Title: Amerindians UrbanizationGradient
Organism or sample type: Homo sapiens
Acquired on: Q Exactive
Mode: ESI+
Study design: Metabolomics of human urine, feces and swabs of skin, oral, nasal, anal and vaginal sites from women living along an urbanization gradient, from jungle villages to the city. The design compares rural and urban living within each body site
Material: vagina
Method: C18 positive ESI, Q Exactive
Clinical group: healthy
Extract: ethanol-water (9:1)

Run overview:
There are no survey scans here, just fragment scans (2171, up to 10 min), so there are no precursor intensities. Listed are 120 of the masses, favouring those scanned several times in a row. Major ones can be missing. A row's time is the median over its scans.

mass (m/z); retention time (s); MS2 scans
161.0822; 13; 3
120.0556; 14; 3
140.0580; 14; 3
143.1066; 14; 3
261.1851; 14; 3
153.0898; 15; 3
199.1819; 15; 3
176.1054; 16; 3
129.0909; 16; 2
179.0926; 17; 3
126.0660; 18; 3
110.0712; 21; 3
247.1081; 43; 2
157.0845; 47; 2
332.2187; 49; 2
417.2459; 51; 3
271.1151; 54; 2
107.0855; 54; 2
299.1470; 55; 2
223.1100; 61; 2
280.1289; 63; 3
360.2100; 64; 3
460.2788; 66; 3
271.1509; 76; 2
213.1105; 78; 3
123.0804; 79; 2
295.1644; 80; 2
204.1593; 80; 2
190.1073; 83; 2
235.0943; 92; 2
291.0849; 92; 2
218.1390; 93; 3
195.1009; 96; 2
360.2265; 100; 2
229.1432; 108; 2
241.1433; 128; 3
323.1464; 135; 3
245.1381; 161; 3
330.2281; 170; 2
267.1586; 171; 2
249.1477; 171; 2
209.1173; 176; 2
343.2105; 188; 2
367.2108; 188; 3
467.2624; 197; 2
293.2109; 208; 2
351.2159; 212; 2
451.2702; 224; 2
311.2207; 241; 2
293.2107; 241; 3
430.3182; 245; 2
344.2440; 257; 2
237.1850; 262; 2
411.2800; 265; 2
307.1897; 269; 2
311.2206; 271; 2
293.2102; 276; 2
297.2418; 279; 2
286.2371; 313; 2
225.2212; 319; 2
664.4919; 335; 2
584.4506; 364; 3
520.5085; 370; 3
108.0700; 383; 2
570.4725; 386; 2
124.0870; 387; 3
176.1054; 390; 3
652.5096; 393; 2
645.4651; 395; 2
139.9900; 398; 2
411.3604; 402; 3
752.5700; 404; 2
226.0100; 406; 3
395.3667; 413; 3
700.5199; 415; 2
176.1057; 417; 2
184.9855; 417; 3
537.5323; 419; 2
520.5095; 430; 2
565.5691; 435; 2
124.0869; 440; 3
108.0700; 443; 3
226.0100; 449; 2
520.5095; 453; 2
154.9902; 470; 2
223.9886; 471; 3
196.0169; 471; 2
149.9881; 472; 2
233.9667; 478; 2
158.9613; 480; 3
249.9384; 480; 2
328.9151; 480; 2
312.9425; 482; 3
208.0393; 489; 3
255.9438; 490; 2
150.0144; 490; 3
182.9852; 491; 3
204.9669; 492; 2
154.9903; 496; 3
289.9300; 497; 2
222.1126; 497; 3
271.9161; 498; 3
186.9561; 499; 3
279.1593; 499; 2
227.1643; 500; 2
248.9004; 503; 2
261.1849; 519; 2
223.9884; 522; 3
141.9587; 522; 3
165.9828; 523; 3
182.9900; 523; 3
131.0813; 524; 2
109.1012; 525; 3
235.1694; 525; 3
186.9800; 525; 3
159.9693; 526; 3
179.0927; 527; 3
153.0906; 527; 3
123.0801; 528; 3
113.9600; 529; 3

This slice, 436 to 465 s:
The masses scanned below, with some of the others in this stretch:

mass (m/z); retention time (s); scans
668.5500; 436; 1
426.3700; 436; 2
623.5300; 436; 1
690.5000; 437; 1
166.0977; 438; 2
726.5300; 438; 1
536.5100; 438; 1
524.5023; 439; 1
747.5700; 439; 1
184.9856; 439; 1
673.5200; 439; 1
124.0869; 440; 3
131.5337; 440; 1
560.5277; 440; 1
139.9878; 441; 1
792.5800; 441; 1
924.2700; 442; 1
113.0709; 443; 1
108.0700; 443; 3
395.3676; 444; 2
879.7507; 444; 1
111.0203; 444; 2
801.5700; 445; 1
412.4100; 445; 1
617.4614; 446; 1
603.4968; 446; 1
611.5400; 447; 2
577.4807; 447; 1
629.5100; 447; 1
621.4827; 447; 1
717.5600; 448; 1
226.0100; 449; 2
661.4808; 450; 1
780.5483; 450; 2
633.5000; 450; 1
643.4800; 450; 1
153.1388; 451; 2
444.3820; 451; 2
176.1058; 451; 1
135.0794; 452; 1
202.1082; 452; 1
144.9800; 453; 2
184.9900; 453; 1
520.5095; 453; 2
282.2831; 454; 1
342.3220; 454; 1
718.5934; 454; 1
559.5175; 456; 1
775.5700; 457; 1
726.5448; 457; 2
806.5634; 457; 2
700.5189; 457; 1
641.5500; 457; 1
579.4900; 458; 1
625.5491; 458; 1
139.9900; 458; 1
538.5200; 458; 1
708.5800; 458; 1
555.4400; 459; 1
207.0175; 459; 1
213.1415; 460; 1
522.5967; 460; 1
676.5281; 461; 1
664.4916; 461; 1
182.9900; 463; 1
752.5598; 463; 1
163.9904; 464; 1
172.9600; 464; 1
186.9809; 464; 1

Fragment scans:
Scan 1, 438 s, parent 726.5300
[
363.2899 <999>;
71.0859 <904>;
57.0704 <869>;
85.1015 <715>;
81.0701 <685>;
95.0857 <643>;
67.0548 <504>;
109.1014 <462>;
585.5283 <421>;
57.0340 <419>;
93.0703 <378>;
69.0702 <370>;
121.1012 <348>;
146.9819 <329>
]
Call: Fragments with one fitting formula: 109.1014 C8H13+, 95.0857 C7H11+, 93.0703 C7H9+, 85.1015 C6H13+, 81.0701 C6H9+, 71.0859 C5H11+, 69.0702 C5H9+, 67.0548 C5H7+, 57.0704 C4H9+, 57.0340 C3H5O+. Formula candidates: C44H72NO7+, score 0.38.

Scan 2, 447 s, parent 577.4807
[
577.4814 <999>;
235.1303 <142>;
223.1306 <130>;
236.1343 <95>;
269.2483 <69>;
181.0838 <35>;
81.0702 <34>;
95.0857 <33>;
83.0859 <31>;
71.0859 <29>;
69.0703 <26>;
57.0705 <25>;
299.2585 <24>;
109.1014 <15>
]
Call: Fragments with one fitting formula: 109.1014 C8H13+, 95.0857 C7H11+, 83.0859 C6H11+, 81.0702 C6H9+, 71.0859 C5H11+, 69.0703 C5H9+, 57.0705 C4H9+.

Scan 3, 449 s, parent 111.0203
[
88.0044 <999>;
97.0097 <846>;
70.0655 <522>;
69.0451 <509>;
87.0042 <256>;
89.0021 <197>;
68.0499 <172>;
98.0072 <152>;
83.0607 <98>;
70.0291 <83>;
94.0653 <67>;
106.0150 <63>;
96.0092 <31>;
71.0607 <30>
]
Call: Unassigned.

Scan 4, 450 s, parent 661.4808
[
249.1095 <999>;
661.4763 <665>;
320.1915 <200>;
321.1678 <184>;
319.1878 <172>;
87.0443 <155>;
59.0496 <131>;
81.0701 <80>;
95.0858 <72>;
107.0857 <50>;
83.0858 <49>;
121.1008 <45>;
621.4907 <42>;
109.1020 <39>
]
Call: Fragments with one fitting formula: 95.0858 C7H11+, 87.0443 C4H7O2+, 81.0701 C6H9+, 59.0496 C3H7O+.

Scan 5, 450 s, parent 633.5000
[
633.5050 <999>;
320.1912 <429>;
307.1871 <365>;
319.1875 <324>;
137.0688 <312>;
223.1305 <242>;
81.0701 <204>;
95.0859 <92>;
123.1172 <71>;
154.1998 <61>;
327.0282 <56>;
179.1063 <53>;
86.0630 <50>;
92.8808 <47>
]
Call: Fragments with one fitting formula: 123.1172 C9H15+, 95.0859 C7H11+, 81.0701 C6H9+.

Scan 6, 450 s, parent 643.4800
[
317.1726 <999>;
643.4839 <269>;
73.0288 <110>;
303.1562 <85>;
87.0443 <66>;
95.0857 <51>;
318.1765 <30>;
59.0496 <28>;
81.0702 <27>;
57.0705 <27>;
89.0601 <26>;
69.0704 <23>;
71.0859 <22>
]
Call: Fragments with one fitting formula: 95.0857 C7H11+, 87.0443 C4H7O2+, 73.0288 C3H5O2+.

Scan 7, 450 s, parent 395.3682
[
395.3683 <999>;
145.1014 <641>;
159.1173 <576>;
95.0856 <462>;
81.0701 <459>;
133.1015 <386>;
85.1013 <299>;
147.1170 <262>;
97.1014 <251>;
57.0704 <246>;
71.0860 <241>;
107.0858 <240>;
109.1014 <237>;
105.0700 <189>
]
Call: C29H47+; most likely C29H50O2 as [M+H-2H2O]+. No structure assigned. Class: Steroids and steroid derivatives.
Peak assignments:
  57.0704 C4H9+
  71.0860 C5H11+
  81.0701 C6H9+
  85.1013 C6H13+
  95.0856 C7H11+
  97.1014 C7H13+
  105.0700 C8H9+
  107.0858 C8H11+
  109.1014 C8H13+
  145.1014 C11H13+
  147.1170 C11H15+
  159.1173 C12H15+
  395.3683 C29H47+ precursor

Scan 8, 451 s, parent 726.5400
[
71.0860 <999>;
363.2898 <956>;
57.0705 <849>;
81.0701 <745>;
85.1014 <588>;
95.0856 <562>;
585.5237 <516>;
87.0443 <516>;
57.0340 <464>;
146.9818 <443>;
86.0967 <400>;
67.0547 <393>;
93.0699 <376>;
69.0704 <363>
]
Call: Likely the lipid PE O-36:4 (C41H76NO7P, [M+H]+). This scan alone may not settle the call.
Peak assignments:
  57.0340 C3H5O+
  57.0705 C4H9+
  67.0547 C5H7+
  69.0704 C5H9+
  71.0860 C5H11+
  81.0701 C6H9+
  85.1014 C6H13+
  86.0967 C5H12N+
  87.0443 C4H7O2+
  93.0699 C7H9+
  95.0856 C7H11+
  363.2898 C23H39O3+
  585.5237 C39H69O3+

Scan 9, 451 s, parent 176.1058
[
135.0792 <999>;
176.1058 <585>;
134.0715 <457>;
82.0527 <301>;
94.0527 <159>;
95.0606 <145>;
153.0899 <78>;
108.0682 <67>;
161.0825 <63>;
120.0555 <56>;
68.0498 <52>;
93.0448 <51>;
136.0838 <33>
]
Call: Fragments with one fitting formula: 120.0555 C6H6N3+, 68.0498 C4H6N+.

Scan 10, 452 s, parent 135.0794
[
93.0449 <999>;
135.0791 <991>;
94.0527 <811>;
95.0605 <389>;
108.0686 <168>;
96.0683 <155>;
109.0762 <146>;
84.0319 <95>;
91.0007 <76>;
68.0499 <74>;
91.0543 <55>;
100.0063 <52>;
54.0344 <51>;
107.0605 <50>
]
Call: Neutral losses: HCN to 108.0686. Fragments with one fitting formula: 95.0605 C5H7N2+, 93.0449 C5H5N2+, 91.0543 C7H7+, 68.0499 C4H6N+.

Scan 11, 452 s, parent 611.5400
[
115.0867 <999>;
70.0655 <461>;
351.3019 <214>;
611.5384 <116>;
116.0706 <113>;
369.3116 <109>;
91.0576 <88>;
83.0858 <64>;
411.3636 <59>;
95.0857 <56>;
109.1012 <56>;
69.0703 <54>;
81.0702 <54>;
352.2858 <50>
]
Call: C36H71N2O5+; most likely C36H70N2O5 as [M+H]+. No structure assigned. Class: Carboxylic acids and derivatives.
Peak assignments:
  69.0703 C5H9+
  70.0655 C4H8N+
  81.0702 C6H9+
  83.0858 C6H11+
  95.0857 C7H11+
  109.1012 C8H13+
  115.0867 C5H11N2O+
  116.0706 C5H10NO2+
  351.3019 C21H39N2O2+
  352.2858 C21H38NO3+
  369.3116 C21H41N2O3+
  611.5384 C36H71N2O5+ precursor
Chance of each structure for C36H70N2O5 [M+H]+:
  CCCCCCCCCCCCCC(CC(=O)NC(CCCN)C(=O)O)OC(=O)CCCCCCCCCCCC(C)C (in silico), p=0.08
  CC(C)CCCCCCCCCCCC(=O)OC(CCCCCCCCCCC(C)C)CC(=O)NC(CCCN)C(=O)O (in silico), p=0.03
  not listed, p=0.89

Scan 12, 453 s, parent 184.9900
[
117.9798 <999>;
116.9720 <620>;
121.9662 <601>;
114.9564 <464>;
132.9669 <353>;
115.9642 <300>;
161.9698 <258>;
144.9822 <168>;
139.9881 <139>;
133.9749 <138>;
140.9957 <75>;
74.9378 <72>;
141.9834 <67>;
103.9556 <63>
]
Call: Likely inorganic or metal-containing ion.

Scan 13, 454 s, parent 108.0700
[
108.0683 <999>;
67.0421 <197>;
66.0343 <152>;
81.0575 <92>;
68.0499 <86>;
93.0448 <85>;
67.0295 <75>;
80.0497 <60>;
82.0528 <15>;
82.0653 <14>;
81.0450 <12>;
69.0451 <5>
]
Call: Fragments with one fitting formula: 93.0448 C5H5N2+, 81.0450 C4H5N2+, 80.0497 C5H6N+, 68.0499 C4H6N+, 67.0295 C3H3N2+, 66.0343 C4H4N+.

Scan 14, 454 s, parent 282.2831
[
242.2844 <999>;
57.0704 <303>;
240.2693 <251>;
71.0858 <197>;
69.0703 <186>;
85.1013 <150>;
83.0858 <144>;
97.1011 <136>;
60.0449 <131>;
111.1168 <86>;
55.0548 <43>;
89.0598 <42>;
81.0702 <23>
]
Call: Fragments with one fitting formula: 71.0858 C5H11+, 69.0703 C5H9+, 60.0449 C2H6NO+, 57.0704 C4H9+.

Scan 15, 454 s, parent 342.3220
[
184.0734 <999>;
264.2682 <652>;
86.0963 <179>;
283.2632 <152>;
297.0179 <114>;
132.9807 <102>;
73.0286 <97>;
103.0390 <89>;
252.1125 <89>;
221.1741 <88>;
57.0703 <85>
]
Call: Fragments with one fitting formula: 103.0390 C4H7O3+, 86.0963 C5H12N+, 73.0286 C3H5O2+, 57.0703 C4H9+.

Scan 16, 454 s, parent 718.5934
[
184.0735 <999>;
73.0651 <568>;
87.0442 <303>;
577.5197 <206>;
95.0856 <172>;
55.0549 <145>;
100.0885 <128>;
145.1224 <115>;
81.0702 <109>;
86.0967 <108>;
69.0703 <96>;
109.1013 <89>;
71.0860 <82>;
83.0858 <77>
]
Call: Fragments with one fitting formula: 109.1013 C8H13+, 95.0856 C7H11+, 87.0442 C4H7O2+, 86.0967 C5H12N+, 83.0858 C6H11+, 81.0702 C6H9+, 73.0651 C4H9O+, 71.0860 C5H11+, 69.0703 C5H9+, 55.0549 C4H7+.

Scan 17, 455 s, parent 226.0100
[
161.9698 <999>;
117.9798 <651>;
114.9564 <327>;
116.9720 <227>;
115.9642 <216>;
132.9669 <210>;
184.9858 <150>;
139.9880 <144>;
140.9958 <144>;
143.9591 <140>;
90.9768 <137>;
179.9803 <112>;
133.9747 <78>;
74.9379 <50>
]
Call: Likely inorganic or metal-containing ion.

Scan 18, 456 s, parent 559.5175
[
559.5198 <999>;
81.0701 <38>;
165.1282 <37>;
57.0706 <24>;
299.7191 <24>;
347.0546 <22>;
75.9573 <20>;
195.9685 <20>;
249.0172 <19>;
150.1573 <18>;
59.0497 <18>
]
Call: Ion formula probably C34H68N2NaO2+. This ion alone may not settle the call.

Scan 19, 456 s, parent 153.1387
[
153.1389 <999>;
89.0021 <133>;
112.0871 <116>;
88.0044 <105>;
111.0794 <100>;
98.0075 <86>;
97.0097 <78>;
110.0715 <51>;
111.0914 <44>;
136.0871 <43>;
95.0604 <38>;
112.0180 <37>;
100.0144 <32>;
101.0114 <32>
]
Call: Ion formula C9H17N2+; adduct and structure open. This scan alone may not settle the call.

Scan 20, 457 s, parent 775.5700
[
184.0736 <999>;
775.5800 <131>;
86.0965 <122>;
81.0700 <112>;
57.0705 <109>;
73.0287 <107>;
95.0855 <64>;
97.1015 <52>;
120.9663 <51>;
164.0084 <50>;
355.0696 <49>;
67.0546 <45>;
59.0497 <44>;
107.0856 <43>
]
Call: Ion formula probably C45H80N2O6P+. This scan alone may not settle the call.
Peak assignments:
  57.0705 C4H9+
  59.0497 C3H7O+
  67.0546 C5H7+
  73.0287 C3H5O2+
  81.0700 C6H9+
  86.0965 C5H12N+
  95.0855 C7H11+
  97.1015 C7H13+
  107.0856 C8H11+
  184.0736 C5H15NO4P+
  775.5800 C45H80N2O6P+ precursor

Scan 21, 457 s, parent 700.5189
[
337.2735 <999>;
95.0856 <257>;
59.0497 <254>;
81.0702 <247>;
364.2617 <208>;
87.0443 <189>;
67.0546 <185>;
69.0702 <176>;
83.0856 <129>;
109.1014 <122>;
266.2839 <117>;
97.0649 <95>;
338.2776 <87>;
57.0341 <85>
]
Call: Fragments with one fitting formula: 109.1014 C8H13+, 95.0856 C7H11+, 87.0443 C4H7O2+, 83.0856 C6H11+, 81.0702 C6H9+, 69.0702 C5H9+, 67.0546 C5H7+, 59.0497 C3H7O+, 57.0341 C3H5O+.

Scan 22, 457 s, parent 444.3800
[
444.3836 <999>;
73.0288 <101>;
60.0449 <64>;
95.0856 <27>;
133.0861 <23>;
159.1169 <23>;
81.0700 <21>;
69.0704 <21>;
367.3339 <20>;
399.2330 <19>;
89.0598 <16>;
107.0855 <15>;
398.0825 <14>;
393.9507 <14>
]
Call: Fragments with one fitting formula: 159.1169 C12H15+, 107.0855 C8H11+, 95.0856 C7H11+, 89.0598 C4H9O2+, 81.0700 C6H9+, 73.0288 C3H5O2+, 69.0704 C5H9+, 60.0449 C2H6NO+. Possible markers: 89.0598 (polyethylene glycol unit).

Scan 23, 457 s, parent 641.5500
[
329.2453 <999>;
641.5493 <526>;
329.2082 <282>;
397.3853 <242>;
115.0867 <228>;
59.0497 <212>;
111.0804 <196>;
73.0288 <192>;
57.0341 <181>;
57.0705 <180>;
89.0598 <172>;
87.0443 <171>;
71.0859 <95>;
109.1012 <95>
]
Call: Tentatively 10-icosanoyloxyicosa-11,14-dienoic acid, CCCCCC=CCC=CC(CCCCCCCCC(=O)O)OC(=O)CCCCCCCCCCCCCCCCCCC or a related isomer (C40H74O4, [M+Na]+).
Peak assignments:
  57.0341 C3H5O+
  57.0705 C4H9+
  59.0497 C3H7O+
  71.0859 C5H11+
  73.0288 C3H5O2+
  87.0443 C4H7O2+
  109.1012 C8H13+
  111.0804 C7H11O+
  329.2082 C19H30NaO3+
  329.2453 C20H34NaO2+
  397.3853 C29H49+
  641.5493 C40H74NaO4+ precursor

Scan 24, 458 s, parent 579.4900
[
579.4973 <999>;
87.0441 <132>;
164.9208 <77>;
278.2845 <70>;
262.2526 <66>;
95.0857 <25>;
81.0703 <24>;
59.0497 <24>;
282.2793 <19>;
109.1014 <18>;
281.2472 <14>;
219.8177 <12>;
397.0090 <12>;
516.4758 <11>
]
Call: Fragments with one fitting formula: 109.1014 C8H13+, 95.0857 C7H11+, 87.0441 C4H7O2+, 81.0703 C6H9+, 59.0497 C3H7O+.

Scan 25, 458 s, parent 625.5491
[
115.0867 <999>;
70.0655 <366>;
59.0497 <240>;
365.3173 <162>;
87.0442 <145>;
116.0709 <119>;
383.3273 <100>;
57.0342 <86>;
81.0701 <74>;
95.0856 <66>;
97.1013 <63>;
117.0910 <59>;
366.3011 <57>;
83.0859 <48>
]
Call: Tentatively 5-amino-2-(9-tridecanoyloxynonadecanoylamino)pentanoic acid, CCCCCCCCCCCCC(=O)OC(CCCCCCCCCC)CCCCCCCC(=O)NC(CCCN)C(=O)O or a related isomer (C37H72N2O5, [M+H]+). Class: Carboxylic acids and derivatives.
Peak assignments:
  57.0342 C3H5O+
  59.0497 C3H7O+
  70.0655 C4H8N+
  81.0701 C6H9+
  83.0859 C6H11+
  87.0442 C4H7O2+
  95.0856 C7H11+
  97.1013 C7H13+
  115.0867 C5H11N2O+
  116.0709 C5H10NO2+
  365.3173 C22H41N2O2+
  366.3011 C22H40NO3+
  383.3273 C22H43N2O3+

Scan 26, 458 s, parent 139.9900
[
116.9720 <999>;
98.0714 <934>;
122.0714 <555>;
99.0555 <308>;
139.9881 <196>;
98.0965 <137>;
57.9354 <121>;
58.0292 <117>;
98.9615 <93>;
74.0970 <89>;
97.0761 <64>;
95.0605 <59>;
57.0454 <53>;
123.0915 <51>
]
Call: Likely inorganic or metal-containing ion. This scan alone may not settle the call.

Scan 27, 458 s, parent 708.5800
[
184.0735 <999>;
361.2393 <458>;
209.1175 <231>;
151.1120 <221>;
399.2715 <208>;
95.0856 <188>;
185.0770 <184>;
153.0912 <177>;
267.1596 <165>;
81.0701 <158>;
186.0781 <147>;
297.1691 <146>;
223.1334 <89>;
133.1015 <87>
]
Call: Fragments with one fitting formula: 95.0856 C7H11+, 81.0701 C6H9+.

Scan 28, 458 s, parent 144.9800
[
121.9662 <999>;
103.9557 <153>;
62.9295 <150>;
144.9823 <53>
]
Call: Likely inorganic or metal-containing ion. This scan alone may not settle the call.

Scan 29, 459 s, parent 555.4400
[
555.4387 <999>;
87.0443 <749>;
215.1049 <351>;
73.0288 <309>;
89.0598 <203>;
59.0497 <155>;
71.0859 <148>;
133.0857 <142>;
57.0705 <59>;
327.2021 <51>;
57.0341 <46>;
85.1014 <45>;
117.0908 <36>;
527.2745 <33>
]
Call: Fragments with one fitting formula: 89.0598 C4H9O2+, 87.0443 C4H7O2+, 85.1014 C6H13+, 73.0288 C3H5O2+, 71.0859 C5H11+, 59.0497 C3H7O+, 57.0705 C4H9+, 57.0341 C3H5O+. Possible markers: 89.0598 (polyethylene glycol unit).

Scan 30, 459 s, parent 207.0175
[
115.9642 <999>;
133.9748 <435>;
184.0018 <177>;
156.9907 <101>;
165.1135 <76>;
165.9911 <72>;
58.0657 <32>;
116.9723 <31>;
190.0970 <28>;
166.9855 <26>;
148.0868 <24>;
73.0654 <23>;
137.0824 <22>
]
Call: Likely inorganic or metal-containing ion. This scan alone may not settle the call.

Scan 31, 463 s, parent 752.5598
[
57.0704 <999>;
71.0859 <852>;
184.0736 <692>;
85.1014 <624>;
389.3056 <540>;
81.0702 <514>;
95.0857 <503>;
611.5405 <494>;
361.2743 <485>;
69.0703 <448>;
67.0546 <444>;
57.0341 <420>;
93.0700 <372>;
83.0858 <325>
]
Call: Ion formula C43H79NO7P+; adduct and structure open. Class: Glycerophospholipids.
Peak assignments:
  57.0341 C3H5O+
  57.0704 C4H9+
  67.0546 C5H7+
  69.0703 C5H9+
  71.0859 C5H11+
  81.0702 C6H9+
  83.0858 C6H11+
  85.1014 C6H13+
  93.0700 C7H9+
  95.0857 C7H11+
  184.0736 C5H15NO4P+
  361.2743 C23H37O3+
  389.3056 C25H41O3+
  611.5405 C41H71O3+

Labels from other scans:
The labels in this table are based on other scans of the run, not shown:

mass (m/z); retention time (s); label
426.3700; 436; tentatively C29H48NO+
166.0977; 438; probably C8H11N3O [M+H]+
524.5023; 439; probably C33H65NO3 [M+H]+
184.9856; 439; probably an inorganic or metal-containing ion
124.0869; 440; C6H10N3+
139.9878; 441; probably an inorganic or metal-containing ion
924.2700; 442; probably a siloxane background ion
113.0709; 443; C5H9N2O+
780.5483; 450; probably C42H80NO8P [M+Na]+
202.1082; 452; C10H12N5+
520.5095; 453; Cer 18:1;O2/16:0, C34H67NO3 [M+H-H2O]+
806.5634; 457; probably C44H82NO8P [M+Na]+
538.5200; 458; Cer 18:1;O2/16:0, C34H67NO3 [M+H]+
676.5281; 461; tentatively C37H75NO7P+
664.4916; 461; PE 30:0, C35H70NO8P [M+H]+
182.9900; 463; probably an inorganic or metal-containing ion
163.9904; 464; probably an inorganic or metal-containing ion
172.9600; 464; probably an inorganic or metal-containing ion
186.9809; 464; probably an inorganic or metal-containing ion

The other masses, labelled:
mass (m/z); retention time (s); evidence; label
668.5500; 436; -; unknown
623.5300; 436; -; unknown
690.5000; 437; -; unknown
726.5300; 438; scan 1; unknown
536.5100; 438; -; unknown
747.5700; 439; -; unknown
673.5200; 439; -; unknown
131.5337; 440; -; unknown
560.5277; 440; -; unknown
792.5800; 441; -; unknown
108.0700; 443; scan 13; unknown
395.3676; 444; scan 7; probably C29H50O2 [M+H-2H2O]+
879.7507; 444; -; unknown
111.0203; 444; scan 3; unknown
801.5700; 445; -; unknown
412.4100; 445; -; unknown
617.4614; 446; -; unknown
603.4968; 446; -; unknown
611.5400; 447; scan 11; probably C36H70N2O5 [M+H]+
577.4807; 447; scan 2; unknown
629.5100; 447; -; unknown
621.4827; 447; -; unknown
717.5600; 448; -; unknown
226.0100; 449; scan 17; probably an inorganic or metal-containing ion
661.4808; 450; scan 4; unknown
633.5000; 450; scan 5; unknown
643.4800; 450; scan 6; unknown
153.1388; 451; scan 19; probably C9H17N2+
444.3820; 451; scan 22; unknown
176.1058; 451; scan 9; unknown
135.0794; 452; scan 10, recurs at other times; unknown (perhaps background, or a peak's tail)
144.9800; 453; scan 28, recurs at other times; probably an inorganic or metal-containing ion (perhaps background, or a peak's tail)
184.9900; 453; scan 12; probably an inorganic or metal-containing ion
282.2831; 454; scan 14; unknown
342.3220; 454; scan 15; unknown
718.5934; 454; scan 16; unknown
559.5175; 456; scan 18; tentatively C34H68N2NaO2+
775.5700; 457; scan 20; tentatively C45H80N2O6P+
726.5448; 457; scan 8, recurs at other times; likely PE O-36:4, C41H76NO7P [M+H]+ (perhaps background, or a peak's tail)
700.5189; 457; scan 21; unknown
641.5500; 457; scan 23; tentatively 10-icosanoyloxyicosa-11,14-dienoic acid or an isomer, C40H74O4 [M+Na]+
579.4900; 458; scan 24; unknown
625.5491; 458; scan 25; tentatively 5-amino-2-(9-tridecanoyloxynonadecanoylamino)pentanoic acid or an isomer, C37H72N2O5 [M+H]+
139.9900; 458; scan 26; probably an inorganic or metal-containing ion
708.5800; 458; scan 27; unknown
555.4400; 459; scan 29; unknown
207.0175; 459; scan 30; probably an inorganic or metal-containing ion
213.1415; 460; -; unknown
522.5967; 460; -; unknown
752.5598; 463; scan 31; C43H79NO7P+